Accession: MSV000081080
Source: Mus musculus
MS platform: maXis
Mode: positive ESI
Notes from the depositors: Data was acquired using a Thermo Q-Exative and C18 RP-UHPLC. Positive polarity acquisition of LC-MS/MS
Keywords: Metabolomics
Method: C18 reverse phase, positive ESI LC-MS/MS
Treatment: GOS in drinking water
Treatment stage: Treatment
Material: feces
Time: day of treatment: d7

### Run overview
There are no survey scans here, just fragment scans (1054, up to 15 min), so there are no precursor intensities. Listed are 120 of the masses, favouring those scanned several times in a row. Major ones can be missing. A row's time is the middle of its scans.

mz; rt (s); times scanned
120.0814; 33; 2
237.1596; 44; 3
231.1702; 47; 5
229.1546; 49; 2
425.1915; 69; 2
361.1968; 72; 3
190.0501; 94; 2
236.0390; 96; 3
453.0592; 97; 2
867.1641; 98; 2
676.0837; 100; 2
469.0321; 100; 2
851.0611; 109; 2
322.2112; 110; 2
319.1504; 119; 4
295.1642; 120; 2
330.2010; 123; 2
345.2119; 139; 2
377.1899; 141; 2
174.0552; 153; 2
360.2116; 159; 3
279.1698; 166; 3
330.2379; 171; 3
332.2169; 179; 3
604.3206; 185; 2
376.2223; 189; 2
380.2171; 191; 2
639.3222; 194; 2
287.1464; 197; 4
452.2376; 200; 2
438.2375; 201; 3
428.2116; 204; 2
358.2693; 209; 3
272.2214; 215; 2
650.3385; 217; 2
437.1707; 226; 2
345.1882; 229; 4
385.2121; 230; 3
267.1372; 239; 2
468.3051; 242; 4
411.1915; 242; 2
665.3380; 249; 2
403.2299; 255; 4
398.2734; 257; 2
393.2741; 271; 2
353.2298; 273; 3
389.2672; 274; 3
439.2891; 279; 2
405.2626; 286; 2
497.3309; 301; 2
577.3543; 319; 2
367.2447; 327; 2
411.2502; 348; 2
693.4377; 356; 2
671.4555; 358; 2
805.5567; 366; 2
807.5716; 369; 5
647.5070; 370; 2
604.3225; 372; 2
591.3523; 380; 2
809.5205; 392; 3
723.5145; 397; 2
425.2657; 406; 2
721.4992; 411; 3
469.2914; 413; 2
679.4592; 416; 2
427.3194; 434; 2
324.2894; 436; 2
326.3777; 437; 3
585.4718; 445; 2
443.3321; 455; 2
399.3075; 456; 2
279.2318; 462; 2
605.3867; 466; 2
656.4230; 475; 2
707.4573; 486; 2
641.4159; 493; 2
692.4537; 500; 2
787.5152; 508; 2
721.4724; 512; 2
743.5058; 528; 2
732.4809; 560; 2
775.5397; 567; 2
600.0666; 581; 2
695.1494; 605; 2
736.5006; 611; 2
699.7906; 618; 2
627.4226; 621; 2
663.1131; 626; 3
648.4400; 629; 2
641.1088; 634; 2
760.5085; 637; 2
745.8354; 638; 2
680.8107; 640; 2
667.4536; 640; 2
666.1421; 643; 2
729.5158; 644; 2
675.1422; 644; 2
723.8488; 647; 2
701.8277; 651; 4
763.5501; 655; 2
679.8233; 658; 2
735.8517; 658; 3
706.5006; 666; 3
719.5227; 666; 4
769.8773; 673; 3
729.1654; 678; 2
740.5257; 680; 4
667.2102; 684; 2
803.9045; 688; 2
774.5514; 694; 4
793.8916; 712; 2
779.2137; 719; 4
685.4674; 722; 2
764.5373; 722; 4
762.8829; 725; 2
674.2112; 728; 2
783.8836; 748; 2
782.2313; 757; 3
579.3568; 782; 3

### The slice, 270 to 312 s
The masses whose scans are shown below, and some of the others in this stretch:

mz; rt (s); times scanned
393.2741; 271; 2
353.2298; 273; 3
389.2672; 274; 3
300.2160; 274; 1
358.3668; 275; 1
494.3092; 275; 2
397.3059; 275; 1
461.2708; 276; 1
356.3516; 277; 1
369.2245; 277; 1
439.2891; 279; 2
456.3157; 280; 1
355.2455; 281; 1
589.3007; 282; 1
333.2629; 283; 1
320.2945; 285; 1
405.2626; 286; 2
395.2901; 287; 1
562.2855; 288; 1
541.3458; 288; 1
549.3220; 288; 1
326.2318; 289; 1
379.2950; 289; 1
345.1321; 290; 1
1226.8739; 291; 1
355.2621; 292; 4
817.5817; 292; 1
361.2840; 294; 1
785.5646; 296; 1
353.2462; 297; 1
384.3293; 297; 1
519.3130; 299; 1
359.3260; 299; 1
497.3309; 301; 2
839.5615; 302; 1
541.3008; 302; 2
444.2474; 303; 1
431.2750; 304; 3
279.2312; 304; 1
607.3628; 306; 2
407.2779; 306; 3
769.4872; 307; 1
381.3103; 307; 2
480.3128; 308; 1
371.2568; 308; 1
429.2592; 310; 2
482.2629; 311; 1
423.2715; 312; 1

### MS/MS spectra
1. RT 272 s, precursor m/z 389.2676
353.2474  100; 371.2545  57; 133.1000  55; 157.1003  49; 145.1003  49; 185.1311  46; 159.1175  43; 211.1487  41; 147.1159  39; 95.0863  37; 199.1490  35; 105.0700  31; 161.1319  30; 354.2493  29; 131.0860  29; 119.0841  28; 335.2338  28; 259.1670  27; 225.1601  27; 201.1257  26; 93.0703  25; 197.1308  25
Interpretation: Ion formula C24H37O4+; adduct and structure open.

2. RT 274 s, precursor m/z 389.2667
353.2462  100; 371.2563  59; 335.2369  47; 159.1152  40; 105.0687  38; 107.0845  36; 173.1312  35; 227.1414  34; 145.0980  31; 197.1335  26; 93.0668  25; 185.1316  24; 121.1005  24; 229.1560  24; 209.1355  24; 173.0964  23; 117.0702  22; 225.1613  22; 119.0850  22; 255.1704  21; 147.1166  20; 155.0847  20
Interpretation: Ion formula C24H37O4+; adduct and structure open. Likely class: Steroids and steroid derivatives.
Annotated peaks: 371.2563 C24H35O3+ loss of H2O | 353.2462 C24H33O2+ loss of 2 H2O | 335.2369 C24H31O+ loss of 3 H2O | 227.1414 C16H19O+ | 185.1316 C14H17+ | 173.1312 C13H17+ | 173.0964 C12H13O+ | 155.0847 C12H11+ | 147.1166 C11H15+ | 121.1005 C9H13+ | 119.0850 C9H11+ | 117.0702 C9H9+ | 107.0845 C8H11+ | 105.0687 C8H9+

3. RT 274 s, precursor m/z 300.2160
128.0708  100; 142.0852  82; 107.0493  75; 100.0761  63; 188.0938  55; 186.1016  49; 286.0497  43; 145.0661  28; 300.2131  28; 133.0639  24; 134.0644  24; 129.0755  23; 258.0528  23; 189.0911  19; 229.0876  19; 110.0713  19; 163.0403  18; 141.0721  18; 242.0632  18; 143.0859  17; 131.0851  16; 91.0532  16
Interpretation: Ion formula C16H30NO4+; adduct and structure open.

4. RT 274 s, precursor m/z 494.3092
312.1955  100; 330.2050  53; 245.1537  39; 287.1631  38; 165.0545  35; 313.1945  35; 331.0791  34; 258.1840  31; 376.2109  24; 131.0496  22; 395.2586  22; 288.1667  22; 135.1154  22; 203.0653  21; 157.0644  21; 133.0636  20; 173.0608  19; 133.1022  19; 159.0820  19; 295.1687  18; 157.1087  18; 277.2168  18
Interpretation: Best ion formula, uncertain: C27H44NO7+. This scan alone may not settle the call.

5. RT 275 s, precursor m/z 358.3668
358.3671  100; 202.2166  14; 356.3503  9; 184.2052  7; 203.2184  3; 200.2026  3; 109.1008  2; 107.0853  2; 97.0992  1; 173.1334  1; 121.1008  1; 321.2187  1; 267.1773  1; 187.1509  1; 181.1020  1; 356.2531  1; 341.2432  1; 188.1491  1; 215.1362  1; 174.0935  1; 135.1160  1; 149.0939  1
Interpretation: Best ion formula, uncertain: C22H48NO2+.
Annotated peaks: 358.3671 precursor | 202.2166 C12H28NO+ | 184.2052 C12H26N+ | 135.1160 C10H15+ | 121.1008 C9H13+ | 109.1008 C8H13+ | 107.0853 C8H11+

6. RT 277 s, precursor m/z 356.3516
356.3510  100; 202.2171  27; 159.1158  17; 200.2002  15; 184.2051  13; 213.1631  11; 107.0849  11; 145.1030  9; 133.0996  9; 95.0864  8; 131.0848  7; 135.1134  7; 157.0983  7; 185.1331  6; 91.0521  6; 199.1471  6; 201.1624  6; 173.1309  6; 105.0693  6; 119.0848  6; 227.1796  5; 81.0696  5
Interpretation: Best ion formula, uncertain: C22H46NO2+.

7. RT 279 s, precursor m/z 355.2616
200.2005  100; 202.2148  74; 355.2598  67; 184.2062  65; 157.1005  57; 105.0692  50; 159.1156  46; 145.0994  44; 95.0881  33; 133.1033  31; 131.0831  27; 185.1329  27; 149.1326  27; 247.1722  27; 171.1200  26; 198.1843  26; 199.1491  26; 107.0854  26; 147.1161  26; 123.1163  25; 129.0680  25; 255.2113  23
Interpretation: Fragments with one fitting formula: 159.1156 C12H15+, 157.1005 C12H13+, 149.1326 C11H17+, 147.1161 C11H15+, 123.1163 C9H15+, 107.0854 C8H11+, 105.0692 C8H9+.

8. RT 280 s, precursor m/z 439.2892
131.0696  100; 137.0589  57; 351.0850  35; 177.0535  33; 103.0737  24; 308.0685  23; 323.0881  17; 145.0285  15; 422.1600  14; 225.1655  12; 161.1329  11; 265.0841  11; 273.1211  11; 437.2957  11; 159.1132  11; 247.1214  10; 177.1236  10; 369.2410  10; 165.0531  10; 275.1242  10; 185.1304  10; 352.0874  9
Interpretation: C21H43O9+; most likely C21H42O9 as [M+H]+. No structure assigned. This ion alone may not settle the call.
Annotated peaks: 177.0535 C10H9O3+ | 161.1329 C12H17+ | 145.0285 C9H5O2+ | 137.0589 C8H9O2+ | 131.0696 C6H11O3+

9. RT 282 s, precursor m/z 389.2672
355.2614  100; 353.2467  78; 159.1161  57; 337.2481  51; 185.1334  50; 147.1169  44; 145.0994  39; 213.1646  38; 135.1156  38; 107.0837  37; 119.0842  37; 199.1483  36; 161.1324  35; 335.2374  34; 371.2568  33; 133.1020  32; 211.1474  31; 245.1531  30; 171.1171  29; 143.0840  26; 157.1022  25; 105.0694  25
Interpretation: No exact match. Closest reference: 3a,4b,7a-trihydroxy-5b-cholanoic acid, CC(CCC(=O)O)C1CCC2C3C(O)CC4C(O)C(O)CCC4(C)C3CCC12C ([M+H-H2O]+ 391.2843), shifted by -2.0157 (-H2). That gives C24H37O4+. Treat the relationship as a lead only.
Annotated peaks: 371.2568 C24H35O3+ loss of H2O | 353.2467 C24H33O2+ loss of 2 H2O | 335.2374 C24H31O+ loss of 3 H2O | 245.1531 C16H21O2+ | 211.1474 C16H19+ | 199.1483 C15H19+ | 171.1171 C13H15+ | 161.1324 C12H17+ | 159.1161 C12H15+ | 147.1169 C11H15+ | 135.1156 C10H15+ | 119.0842 C9H11+ | 105.0694 C8H9+

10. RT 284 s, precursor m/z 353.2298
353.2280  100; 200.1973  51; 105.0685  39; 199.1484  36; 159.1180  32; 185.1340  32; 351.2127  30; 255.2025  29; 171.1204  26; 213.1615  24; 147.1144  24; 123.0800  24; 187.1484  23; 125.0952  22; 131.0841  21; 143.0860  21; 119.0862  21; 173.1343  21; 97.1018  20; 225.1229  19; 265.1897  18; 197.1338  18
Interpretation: Fragments with one fitting formula: 143.0860 C11H11+.

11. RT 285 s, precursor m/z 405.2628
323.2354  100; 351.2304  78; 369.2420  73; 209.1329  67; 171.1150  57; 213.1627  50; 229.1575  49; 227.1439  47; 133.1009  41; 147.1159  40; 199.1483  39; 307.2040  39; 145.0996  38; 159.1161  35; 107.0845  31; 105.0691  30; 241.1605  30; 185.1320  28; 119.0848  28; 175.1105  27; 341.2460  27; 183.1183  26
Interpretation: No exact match. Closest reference: 3-alpha-7-beta-12-keto, CC(CCC(=O)O)C1CCC2C3C(O)CC4CC(O)CCC4(C)C3CC(=O)C12C ([M+H-H2O]+ 389.2686), shifted by +15.9949 (+O). Ion formula C24H37O5+. Treat the relationship as a lead only.
Annotated peaks: 369.2420 C24H33O3+ loss of 2 H2O | 351.2304 C24H31O2+ loss of 3 H2O | 341.2460 C23H33O2+ loss of CH2O2 + H2O | 323.2354 C23H31O+ | 229.1575 C16H21O+ | 213.1627 C16H21+ | 209.1329 C16H17+ | 199.1483 C15H19+ | 185.1320 C14H17+ | 175.1105 C12H15O+ | 159.1161 C12H15+ | 147.1159 C11H15+ | 133.1009 C10H13+ | 119.0848 C9H11+ | 107.0845 C8H11+ | 105.0691 C8H9+

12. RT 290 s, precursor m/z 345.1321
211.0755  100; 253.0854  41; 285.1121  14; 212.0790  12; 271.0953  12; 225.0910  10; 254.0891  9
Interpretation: C19H21O6+; most likely C19H20O6 as [M+H]+. No structure assigned.
Annotated peaks: 285.1121 C17H17O4+ loss of C2H4O2 | 271.0953 C16H15O4+ loss of C3H6O2 | 253.0854 C16H13O3+ loss of C3H8O3 | 225.0910 C15H13O2+ | 211.0755 C14H11O2+

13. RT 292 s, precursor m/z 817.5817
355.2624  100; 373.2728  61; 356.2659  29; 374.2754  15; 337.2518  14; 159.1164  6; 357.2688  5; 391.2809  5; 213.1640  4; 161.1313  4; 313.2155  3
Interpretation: Ion formula C48H81O10+; adduct and structure open. Likely class: Steroids and steroid derivatives.
Annotated peaks: 373.2728 C24H37O3+ | 355.2624 C24H35O2+ | 337.2518 C24H33O+ | 159.1164 C12H15+

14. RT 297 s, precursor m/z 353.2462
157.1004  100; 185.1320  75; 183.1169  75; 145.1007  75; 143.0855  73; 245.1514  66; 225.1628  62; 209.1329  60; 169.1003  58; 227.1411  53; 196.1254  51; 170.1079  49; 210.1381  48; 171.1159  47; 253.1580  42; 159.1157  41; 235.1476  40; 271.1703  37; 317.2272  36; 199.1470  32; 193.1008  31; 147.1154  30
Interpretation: Ion formula C24H33O2+; adduct and structure open. Likely class: Steroids and steroid derivatives.
Annotated peaks: 253.1580 C18H21O+ | 235.1476 C18H19+ | 225.1628 C17H21+ | 209.1329 C16H17+ | 199.1470 C15H19+ | 193.1008 C15H13+ | 185.1320 C14H17+ | 183.1169 C14H15+ | 171.1159 C13H15+ | 170.1079 C13H14+• | 169.1003 C13H13+ | 159.1157 C12H15+ | 157.1004 C12H13+ | 145.1007 C11H13+ | 143.0855 C11H11+

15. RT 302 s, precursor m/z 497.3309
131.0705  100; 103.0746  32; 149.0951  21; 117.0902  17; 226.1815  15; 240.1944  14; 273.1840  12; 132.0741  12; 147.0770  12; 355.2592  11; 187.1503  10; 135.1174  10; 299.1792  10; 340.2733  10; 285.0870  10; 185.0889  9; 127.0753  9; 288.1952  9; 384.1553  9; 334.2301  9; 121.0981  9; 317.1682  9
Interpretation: Best ion formula, uncertain: C24H49O10+.
Annotated peaks: 273.1840 C18H25O2+ | 149.0951 C10H13O+ | 135.1174 C10H15+ | 131.0705 C6H11O3+ | 127.0753 C7H11O2+ | 117.0902 C6H13O2+ | 103.0746 C5H11O2+

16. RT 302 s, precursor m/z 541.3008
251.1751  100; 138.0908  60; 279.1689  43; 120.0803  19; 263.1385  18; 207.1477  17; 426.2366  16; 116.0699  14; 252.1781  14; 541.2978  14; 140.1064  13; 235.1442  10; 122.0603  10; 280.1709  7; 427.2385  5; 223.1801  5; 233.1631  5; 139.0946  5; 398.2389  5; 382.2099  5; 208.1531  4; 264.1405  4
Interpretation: C29H41N4O6+; most likely C29H40N4O6 as [M+H]+. No structure assigned.
Annotated peaks: 541.2978 precursor | 426.2366 C24H32N3O4+ | 382.2099 C22H28N3O3+ | 279.1689 C15H23N2O3+ | 263.1385 C14H19N2O3+ | 251.1751 C14H23N2O2+ | 235.1442 C13H19N2O2+ | 233.1631 C14H21N2O+ | 223.1801 C13H23N2O+ | 207.1477 C12H19N2O+ | 140.1064 C8H14NO+ | 138.0908 C8H12NO+ | 122.0603 C7H8NO+ | 120.0803 C8H10N+ | 116.0699 C5H10NO2+

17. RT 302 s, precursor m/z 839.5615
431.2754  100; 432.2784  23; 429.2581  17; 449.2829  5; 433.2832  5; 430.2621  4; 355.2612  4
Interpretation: Ion formula C48H80NaO10+; adduct and structure open. Likely class: Steroids and steroid derivatives.
Annotated peaks: 449.2829 C33H37O+ | 431.2754 C24H40NaO5+

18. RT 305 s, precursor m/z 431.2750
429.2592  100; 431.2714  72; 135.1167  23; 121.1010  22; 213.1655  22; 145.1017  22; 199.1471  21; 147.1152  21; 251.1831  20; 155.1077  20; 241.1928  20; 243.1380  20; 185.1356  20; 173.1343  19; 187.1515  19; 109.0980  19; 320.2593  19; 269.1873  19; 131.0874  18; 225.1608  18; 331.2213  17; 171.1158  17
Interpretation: Fragments with one fitting formula: 171.1158 C13H15+, 135.1167 C10H15+, 121.1010 C9H13+.

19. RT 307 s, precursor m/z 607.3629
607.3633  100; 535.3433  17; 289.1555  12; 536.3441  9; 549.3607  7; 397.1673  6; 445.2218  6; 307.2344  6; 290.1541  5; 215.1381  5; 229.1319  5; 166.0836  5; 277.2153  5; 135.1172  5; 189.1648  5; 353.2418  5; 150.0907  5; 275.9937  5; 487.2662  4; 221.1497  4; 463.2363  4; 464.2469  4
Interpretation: Fragments with one fitting formula: 135.1172 C10H15+.

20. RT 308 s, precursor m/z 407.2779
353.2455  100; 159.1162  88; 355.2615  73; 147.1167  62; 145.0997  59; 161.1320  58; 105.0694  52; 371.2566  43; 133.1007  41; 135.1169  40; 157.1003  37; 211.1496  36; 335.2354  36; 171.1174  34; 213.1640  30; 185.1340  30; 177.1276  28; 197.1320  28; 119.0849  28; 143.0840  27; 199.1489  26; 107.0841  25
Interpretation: Ion formula C24H39O5+; adduct and structure open. Likely class: Steroids and steroid derivatives.
Annotated peaks: 371.2566 C24H35O3+ loss of 2 H2O | 353.2455 C24H33O2+ loss of 3 H2O | 335.2354 C24H31O+ | 213.1640 C16H21+ | 197.1320 C15H17+ | 177.1276 C12H17O+ | 161.1320 C12H17+ | 159.1162 C12H15+ | 157.1003 C12H13+ | 147.1167 C11H15+ | 135.1169 C10H15+ | 133.1007 C10H13+ | 119.0849 C9H11+ | 105.0694 C8H9+

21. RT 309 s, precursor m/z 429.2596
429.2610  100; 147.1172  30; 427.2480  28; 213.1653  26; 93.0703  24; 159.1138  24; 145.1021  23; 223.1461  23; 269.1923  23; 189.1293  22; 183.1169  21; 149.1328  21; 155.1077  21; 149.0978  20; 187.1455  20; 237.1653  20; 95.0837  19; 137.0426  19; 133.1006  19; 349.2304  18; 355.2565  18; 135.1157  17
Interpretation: Best ion formula, uncertain: C24H38NaO5+.

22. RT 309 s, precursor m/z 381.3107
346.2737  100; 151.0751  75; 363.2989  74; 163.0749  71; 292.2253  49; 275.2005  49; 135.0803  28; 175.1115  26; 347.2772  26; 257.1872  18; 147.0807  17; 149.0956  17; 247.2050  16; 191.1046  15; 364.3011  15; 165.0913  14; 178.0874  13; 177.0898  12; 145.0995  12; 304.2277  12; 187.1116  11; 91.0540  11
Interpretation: Best ion formula, uncertain: C22H41N2O3+.
Annotated peaks: 363.2989 C22H39N2O2+ loss of H2O | 346.2737 C22H36NO2+ loss of H2O + NH3 | 304.2277 C19H30NO2+ | 292.2253 C18H30NO2+ loss of C4H11NO | 247.2050 C17H27O+ | 187.1116 C13H15O+ | 177.0898 C11H13O2+ | 175.1115 C12H15O+ | 165.0913 C10H13O2+ | 163.0749 C10H11O2+ | 151.0751 C9H11O2+ | 149.0956 C10H13O+ | 147.0807 C10H11O+ | 135.0803 C9H11O+ | 91.0540 C7H7+

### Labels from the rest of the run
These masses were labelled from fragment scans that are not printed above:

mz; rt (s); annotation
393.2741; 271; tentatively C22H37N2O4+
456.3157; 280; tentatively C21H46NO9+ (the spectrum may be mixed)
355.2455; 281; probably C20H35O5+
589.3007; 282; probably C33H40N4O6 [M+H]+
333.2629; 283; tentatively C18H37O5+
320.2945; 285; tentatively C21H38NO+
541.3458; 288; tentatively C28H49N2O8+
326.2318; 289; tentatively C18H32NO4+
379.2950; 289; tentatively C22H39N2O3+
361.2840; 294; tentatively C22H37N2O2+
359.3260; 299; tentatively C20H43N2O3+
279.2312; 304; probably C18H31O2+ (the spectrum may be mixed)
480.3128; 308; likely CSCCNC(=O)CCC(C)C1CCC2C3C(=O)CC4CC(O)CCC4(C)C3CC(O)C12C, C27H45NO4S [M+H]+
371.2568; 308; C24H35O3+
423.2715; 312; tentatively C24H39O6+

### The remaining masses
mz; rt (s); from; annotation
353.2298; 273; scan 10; not assigned
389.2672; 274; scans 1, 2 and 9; probably C24H37O4+
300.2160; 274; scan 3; probably C16H30NO4+
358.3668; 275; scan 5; tentatively C22H48NO2+
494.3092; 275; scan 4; tentatively C27H44NO7+
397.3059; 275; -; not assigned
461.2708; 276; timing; probably [M+Na]+ of the molecule that gives 439.2891 (C21H42O9)
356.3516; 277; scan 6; tentatively C22H46NO2+
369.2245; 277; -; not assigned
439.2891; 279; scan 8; probably C21H42O9 [M+H]+
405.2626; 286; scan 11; C24H37O5+
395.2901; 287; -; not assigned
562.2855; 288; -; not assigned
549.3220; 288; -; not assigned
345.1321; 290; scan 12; probably C19H20O6 [M+H]+
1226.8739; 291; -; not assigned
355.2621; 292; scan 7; not assigned
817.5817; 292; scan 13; C48H81O10+
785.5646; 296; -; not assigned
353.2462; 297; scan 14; C24H33O2+
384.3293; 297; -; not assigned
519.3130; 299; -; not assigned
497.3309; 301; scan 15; tentatively C24H49O10+
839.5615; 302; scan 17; C48H80NaO10+
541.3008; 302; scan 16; probably C29H40N4O6 [M+H]+
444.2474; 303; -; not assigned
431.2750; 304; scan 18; not assigned
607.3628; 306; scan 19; not assigned
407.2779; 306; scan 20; C24H39O5+
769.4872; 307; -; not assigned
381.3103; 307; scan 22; tentatively C22H41N2O3+
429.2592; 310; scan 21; tentatively C24H38NaO5+
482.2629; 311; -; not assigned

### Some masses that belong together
- At 279 s, 2 masses probably come from one molecule, C21H42O9: 439.2891 [M+H]+ and 461.2708 [M+Na]+.